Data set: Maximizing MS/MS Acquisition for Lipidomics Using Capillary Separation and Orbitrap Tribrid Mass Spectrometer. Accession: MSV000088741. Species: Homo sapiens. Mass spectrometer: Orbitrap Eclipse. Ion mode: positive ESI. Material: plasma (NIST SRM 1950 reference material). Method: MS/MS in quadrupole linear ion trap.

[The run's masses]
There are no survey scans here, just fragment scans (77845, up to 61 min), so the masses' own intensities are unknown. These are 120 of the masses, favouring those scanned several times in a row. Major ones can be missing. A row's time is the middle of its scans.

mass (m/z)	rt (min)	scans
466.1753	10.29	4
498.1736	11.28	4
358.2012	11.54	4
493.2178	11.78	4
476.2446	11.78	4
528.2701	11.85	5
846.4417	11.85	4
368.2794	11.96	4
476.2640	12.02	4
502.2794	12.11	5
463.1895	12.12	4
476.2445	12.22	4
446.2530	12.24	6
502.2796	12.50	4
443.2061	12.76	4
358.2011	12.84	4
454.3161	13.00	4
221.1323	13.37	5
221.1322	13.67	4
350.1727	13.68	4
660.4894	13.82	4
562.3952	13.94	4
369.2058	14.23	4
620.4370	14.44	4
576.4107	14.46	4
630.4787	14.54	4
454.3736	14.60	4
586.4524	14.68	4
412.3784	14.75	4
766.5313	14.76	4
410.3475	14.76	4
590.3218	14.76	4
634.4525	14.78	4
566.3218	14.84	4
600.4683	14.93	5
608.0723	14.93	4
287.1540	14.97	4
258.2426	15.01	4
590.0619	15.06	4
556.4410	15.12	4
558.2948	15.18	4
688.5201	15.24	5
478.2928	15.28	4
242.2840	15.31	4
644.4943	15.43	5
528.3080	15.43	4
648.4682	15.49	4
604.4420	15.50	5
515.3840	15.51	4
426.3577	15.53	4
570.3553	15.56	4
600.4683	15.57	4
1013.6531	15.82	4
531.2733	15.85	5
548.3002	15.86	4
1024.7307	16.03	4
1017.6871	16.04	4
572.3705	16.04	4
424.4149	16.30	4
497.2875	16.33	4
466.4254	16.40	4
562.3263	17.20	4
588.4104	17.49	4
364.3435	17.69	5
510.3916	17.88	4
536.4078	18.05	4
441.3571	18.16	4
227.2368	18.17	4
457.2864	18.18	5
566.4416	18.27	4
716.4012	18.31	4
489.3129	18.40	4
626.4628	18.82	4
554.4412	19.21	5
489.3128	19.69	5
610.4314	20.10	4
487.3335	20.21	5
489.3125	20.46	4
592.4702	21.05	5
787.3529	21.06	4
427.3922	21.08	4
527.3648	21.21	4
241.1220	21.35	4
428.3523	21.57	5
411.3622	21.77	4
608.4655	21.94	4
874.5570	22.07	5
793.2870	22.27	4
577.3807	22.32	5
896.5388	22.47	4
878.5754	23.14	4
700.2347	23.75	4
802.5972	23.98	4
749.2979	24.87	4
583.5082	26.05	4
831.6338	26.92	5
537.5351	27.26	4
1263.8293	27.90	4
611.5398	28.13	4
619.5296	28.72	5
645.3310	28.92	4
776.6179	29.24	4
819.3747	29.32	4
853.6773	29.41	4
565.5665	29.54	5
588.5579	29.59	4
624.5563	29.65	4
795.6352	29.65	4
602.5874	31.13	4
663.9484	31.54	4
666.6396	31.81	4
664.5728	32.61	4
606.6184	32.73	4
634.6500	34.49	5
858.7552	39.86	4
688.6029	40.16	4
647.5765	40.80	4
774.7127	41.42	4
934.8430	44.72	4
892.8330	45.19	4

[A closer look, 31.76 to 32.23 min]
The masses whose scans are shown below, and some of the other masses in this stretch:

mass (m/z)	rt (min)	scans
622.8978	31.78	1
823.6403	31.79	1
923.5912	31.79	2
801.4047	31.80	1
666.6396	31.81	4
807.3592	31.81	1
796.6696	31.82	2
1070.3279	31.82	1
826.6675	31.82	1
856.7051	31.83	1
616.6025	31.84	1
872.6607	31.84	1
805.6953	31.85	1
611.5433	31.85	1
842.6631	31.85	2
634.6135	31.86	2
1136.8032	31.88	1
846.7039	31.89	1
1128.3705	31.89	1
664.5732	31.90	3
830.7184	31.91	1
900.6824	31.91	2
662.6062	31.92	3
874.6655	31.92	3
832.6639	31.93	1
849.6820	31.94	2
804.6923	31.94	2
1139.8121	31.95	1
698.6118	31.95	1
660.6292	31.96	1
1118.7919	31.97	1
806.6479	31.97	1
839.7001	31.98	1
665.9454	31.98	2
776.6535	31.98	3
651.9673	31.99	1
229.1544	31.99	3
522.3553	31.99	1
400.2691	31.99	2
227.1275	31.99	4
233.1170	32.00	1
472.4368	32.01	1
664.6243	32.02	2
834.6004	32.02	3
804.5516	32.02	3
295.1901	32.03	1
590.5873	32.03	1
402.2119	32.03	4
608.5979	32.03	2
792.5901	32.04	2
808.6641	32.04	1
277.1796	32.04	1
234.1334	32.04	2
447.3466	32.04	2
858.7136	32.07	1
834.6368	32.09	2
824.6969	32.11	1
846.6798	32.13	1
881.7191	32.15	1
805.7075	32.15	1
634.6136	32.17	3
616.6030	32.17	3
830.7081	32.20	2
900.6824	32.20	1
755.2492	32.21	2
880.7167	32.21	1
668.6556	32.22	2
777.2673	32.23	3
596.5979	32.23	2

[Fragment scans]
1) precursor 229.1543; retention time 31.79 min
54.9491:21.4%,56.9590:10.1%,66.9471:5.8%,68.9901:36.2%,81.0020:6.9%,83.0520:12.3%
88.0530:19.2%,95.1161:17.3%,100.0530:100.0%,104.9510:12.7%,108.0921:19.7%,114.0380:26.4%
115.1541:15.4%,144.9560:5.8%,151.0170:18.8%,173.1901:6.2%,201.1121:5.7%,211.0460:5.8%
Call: Tentative composition C11H21N2O3+. This scan alone may not settle the call.

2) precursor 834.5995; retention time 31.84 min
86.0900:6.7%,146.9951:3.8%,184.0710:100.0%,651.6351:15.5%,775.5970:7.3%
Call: Tentative composition C48H85NO8P+.

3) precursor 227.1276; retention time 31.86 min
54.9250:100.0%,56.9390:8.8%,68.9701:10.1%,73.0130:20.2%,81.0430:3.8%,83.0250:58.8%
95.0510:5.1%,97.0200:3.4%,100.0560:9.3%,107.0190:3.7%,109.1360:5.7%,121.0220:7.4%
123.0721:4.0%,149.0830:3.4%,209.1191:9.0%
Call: Ion formula C12H19O4+; adduct and structure open. This scan alone may not settle the call. Much of the strong signal is not assigned to this ion.

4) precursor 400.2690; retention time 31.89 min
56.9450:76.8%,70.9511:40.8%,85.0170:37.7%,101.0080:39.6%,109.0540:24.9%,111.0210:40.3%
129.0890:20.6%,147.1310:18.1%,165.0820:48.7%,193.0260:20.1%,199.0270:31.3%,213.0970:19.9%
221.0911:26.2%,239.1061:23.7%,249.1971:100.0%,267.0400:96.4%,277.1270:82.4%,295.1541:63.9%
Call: Tentative composition C21H38NO6+. This scan alone may not settle the call. Much of the strong signal is not assigned to this ion.

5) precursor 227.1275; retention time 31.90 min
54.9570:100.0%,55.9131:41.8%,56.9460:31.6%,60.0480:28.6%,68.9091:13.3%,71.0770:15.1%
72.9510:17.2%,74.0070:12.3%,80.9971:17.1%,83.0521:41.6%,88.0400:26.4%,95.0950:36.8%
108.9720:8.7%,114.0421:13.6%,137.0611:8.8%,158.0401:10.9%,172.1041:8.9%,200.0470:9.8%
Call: Tentative composition C12H19O4+. This scan alone may not settle the call. Much of the strong signal is not assigned to this ion.

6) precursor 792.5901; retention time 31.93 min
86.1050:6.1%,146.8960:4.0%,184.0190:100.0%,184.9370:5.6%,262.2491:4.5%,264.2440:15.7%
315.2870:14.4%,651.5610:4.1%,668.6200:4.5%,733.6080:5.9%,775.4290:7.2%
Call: Ion formula C46H83NO7P+; adduct and structure open. This scan alone may not settle the call. Much of the strong signal is not assigned to this ion.

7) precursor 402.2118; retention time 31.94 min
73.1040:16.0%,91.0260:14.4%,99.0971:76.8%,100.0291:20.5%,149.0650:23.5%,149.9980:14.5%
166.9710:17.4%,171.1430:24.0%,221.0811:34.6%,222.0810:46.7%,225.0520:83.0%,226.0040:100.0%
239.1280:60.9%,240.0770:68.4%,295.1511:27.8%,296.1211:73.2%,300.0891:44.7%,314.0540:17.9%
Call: Likely siloxane background ion. This scan alone may not settle the call.

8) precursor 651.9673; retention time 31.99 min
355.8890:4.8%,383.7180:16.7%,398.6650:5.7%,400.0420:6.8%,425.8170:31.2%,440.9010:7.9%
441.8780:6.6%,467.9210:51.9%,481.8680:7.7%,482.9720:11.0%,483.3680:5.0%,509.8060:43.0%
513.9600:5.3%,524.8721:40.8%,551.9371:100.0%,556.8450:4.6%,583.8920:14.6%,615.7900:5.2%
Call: Likely inorganic or metal-containing ion.

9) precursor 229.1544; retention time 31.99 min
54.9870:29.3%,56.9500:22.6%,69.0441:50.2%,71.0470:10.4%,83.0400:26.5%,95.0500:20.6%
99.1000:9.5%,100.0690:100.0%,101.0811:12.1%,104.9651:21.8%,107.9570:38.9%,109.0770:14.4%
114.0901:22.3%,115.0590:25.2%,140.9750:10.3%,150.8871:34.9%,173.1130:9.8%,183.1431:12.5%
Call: Tentative composition C11H21N2O3+. This scan alone may not settle the call. Much of the strong signal is not assigned to this ion.

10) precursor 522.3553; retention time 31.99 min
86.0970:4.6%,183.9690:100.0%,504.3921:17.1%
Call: Ion formula C26H53NO7P+; adduct and structure open. This scan alone may not settle the call. Much of the strong signal is not assigned to this ion.

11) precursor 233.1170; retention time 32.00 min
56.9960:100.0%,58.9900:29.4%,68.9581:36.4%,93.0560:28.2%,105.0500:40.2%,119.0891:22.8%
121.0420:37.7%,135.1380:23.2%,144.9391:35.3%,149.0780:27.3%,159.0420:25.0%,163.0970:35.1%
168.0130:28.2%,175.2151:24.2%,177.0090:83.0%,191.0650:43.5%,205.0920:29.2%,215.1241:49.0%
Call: Unassigned.

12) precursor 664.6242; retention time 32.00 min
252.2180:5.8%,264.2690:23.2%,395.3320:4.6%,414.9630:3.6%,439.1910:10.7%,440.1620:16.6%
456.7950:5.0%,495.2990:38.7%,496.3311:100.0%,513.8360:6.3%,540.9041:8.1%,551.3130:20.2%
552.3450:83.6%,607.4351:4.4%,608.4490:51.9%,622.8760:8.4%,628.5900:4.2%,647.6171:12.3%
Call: Tentative composition C42H82NO4+. Much of the strong signal is not assigned to this ion.

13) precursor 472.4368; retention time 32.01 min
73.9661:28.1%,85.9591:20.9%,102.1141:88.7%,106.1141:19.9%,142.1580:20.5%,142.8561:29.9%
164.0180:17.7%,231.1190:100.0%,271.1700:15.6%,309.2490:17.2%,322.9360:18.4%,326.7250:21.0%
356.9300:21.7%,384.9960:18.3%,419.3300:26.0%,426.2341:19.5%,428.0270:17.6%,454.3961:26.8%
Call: No annotation.

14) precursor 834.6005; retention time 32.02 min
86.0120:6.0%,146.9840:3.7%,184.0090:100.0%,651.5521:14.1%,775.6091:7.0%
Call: Ion formula C48H85NO8P+; adduct and structure open. This scan alone may not settle the call.

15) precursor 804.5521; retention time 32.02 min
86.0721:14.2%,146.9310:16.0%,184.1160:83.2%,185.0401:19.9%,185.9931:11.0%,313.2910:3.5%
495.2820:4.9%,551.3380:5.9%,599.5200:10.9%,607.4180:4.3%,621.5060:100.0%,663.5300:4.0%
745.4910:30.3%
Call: Tentative composition C46H79NO8P+. This scan alone may not settle the call.

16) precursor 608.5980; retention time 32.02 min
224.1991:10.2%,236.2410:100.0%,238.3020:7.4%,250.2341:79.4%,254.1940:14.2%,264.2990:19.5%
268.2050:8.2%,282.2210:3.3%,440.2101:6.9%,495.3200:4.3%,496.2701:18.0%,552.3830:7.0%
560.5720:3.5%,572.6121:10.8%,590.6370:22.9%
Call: Tentative composition C39H78NO3+. Much of the strong signal is not assigned to this ion.

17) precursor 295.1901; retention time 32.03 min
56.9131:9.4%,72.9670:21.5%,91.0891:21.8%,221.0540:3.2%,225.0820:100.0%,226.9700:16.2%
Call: Likely siloxane background ion. This scan alone may not settle the call.

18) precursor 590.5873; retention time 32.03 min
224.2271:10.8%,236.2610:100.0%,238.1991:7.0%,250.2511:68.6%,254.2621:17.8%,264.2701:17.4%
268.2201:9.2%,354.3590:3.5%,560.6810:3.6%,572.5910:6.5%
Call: Tentative composition C39H76NO2+.

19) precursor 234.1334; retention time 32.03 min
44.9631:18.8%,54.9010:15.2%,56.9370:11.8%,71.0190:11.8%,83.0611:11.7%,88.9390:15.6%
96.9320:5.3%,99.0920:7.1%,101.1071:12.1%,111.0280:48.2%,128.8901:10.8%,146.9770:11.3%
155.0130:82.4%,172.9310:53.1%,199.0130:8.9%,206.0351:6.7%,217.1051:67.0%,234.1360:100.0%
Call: Losses from the precursor: NH3 to 217.1051.

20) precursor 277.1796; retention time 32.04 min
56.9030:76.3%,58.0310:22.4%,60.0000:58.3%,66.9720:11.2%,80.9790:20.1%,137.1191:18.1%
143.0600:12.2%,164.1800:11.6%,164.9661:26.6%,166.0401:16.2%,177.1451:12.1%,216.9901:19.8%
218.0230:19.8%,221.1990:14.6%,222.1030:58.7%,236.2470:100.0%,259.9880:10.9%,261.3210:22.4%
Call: No confident match or formula.

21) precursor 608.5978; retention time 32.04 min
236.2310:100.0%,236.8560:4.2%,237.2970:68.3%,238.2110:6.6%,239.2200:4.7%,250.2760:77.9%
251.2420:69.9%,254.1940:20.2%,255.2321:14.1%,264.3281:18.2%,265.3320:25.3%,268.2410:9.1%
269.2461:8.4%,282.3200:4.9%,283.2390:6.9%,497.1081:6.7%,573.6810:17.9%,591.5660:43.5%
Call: Tentative composition C39H78NO3+. Much of the strong signal is not assigned to this ion.

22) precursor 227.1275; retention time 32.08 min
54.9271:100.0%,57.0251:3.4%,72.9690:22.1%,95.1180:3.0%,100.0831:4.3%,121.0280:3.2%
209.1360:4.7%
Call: Ion formula C12H19O4+; adduct and structure open. This scan alone may not settle the call. Much of the strong signal is not assigned to this ion.

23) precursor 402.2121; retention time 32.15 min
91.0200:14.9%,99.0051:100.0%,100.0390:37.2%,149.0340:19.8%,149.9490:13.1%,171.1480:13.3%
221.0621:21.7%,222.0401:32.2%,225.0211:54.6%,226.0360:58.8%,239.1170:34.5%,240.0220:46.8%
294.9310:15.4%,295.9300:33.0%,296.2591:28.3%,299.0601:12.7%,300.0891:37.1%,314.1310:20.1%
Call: Likely siloxane background ion. This scan alone may not settle the call.

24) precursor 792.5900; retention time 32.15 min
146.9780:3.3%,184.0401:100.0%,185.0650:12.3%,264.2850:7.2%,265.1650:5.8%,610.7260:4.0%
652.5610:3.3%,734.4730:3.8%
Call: Tentative composition C46H83NO7P+.

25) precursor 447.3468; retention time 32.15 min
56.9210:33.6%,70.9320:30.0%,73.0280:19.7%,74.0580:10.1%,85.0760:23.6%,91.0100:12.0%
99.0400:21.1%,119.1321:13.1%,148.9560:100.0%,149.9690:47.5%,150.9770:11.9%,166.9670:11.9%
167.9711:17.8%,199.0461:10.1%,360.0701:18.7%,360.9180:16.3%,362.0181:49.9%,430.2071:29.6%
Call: Tentative composition C28H47O4+. Much of the strong signal is not assigned to this ion.

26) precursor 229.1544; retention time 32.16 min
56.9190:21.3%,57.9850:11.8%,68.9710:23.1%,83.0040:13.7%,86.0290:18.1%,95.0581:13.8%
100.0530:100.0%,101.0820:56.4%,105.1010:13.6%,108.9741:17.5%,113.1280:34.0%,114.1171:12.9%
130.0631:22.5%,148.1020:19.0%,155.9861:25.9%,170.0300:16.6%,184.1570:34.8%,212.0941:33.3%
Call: Tentative composition C11H21N2O3+. This scan alone may not settle the call. Much of the strong signal is not assigned to this ion.

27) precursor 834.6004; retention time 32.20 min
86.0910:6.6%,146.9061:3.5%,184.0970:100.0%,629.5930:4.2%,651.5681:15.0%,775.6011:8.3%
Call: Tentatively the lipid PC 40:6 (C48H84NO8P, [M+H]+).
Peak assignments: 184.0970 C9H14NO3+

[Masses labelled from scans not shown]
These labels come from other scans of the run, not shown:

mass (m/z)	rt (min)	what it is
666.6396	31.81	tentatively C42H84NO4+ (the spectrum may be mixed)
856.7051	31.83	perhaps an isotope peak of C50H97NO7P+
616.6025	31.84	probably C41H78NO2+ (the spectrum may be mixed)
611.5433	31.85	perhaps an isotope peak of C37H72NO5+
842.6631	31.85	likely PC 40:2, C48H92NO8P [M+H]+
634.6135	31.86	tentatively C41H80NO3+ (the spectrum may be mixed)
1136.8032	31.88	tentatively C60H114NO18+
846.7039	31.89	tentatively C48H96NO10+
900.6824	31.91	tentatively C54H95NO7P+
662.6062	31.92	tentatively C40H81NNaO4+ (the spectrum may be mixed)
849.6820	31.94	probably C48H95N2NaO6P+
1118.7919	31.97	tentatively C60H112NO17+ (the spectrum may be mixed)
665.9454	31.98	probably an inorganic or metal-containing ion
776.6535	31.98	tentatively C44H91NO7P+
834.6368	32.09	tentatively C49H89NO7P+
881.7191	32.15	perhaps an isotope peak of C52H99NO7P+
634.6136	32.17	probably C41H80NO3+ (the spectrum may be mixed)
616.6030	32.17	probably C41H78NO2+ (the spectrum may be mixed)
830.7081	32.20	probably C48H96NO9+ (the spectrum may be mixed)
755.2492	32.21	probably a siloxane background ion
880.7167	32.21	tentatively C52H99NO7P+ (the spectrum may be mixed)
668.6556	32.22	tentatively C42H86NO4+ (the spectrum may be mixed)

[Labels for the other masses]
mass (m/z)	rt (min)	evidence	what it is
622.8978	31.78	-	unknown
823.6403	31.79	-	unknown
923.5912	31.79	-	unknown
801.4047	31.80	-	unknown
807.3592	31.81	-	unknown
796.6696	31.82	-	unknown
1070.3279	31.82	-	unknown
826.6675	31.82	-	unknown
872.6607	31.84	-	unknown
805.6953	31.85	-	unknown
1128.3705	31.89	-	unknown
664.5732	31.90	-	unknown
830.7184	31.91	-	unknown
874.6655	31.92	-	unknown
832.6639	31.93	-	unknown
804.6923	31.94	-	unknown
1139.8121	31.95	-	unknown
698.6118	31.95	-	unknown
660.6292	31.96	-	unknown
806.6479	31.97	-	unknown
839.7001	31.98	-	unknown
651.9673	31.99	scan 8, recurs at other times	probably an inorganic or metal-containing ion (perhaps background, or a peak's tail)
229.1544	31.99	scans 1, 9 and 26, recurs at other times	tentatively C11H21N2O3+ (perhaps background, or a peak's tail)
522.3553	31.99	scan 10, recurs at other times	probably C26H53NO7P+ (the spectrum may be mixed) (perhaps background, or a peak's tail)
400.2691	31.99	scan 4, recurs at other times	tentatively C21H38NO6+ (the spectrum may be mixed) (perhaps background, or a peak's tail)
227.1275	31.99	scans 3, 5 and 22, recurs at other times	probably C12H19O4+ (the spectrum may be mixed) (perhaps background, or a peak's tail)
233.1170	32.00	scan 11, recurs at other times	unknown (perhaps background, or a peak's tail)
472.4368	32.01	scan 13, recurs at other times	unknown (perhaps background, or a peak's tail)
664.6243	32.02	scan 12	tentatively C42H82NO4+ (the spectrum may be mixed)
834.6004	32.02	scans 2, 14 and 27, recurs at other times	tentatively PC 40:6, C48H84NO8P [M+H]+ (perhaps background, or a peak's tail)
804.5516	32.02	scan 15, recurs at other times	tentatively C46H79NO8P+ (perhaps background, or a peak's tail)
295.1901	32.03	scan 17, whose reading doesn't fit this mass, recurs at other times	unknown (perhaps background, or a peak's tail)
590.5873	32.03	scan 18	tentatively C39H76NO2+
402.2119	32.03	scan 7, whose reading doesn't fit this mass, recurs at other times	unknown (perhaps background, or a peak's tail)
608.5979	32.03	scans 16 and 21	tentatively C39H78NO3+ (the spectrum may be mixed)
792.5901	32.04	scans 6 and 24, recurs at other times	probably C46H83NO7P+ (the spectrum may be mixed) (perhaps background, or a peak's tail)
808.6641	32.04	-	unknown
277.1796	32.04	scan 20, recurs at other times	unknown (perhaps background, or a peak's tail)
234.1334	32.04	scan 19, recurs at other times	unknown (perhaps background, or a peak's tail)
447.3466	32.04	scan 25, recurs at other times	tentatively C28H47O4+ (the spectrum may be mixed) (perhaps background, or a peak's tail)
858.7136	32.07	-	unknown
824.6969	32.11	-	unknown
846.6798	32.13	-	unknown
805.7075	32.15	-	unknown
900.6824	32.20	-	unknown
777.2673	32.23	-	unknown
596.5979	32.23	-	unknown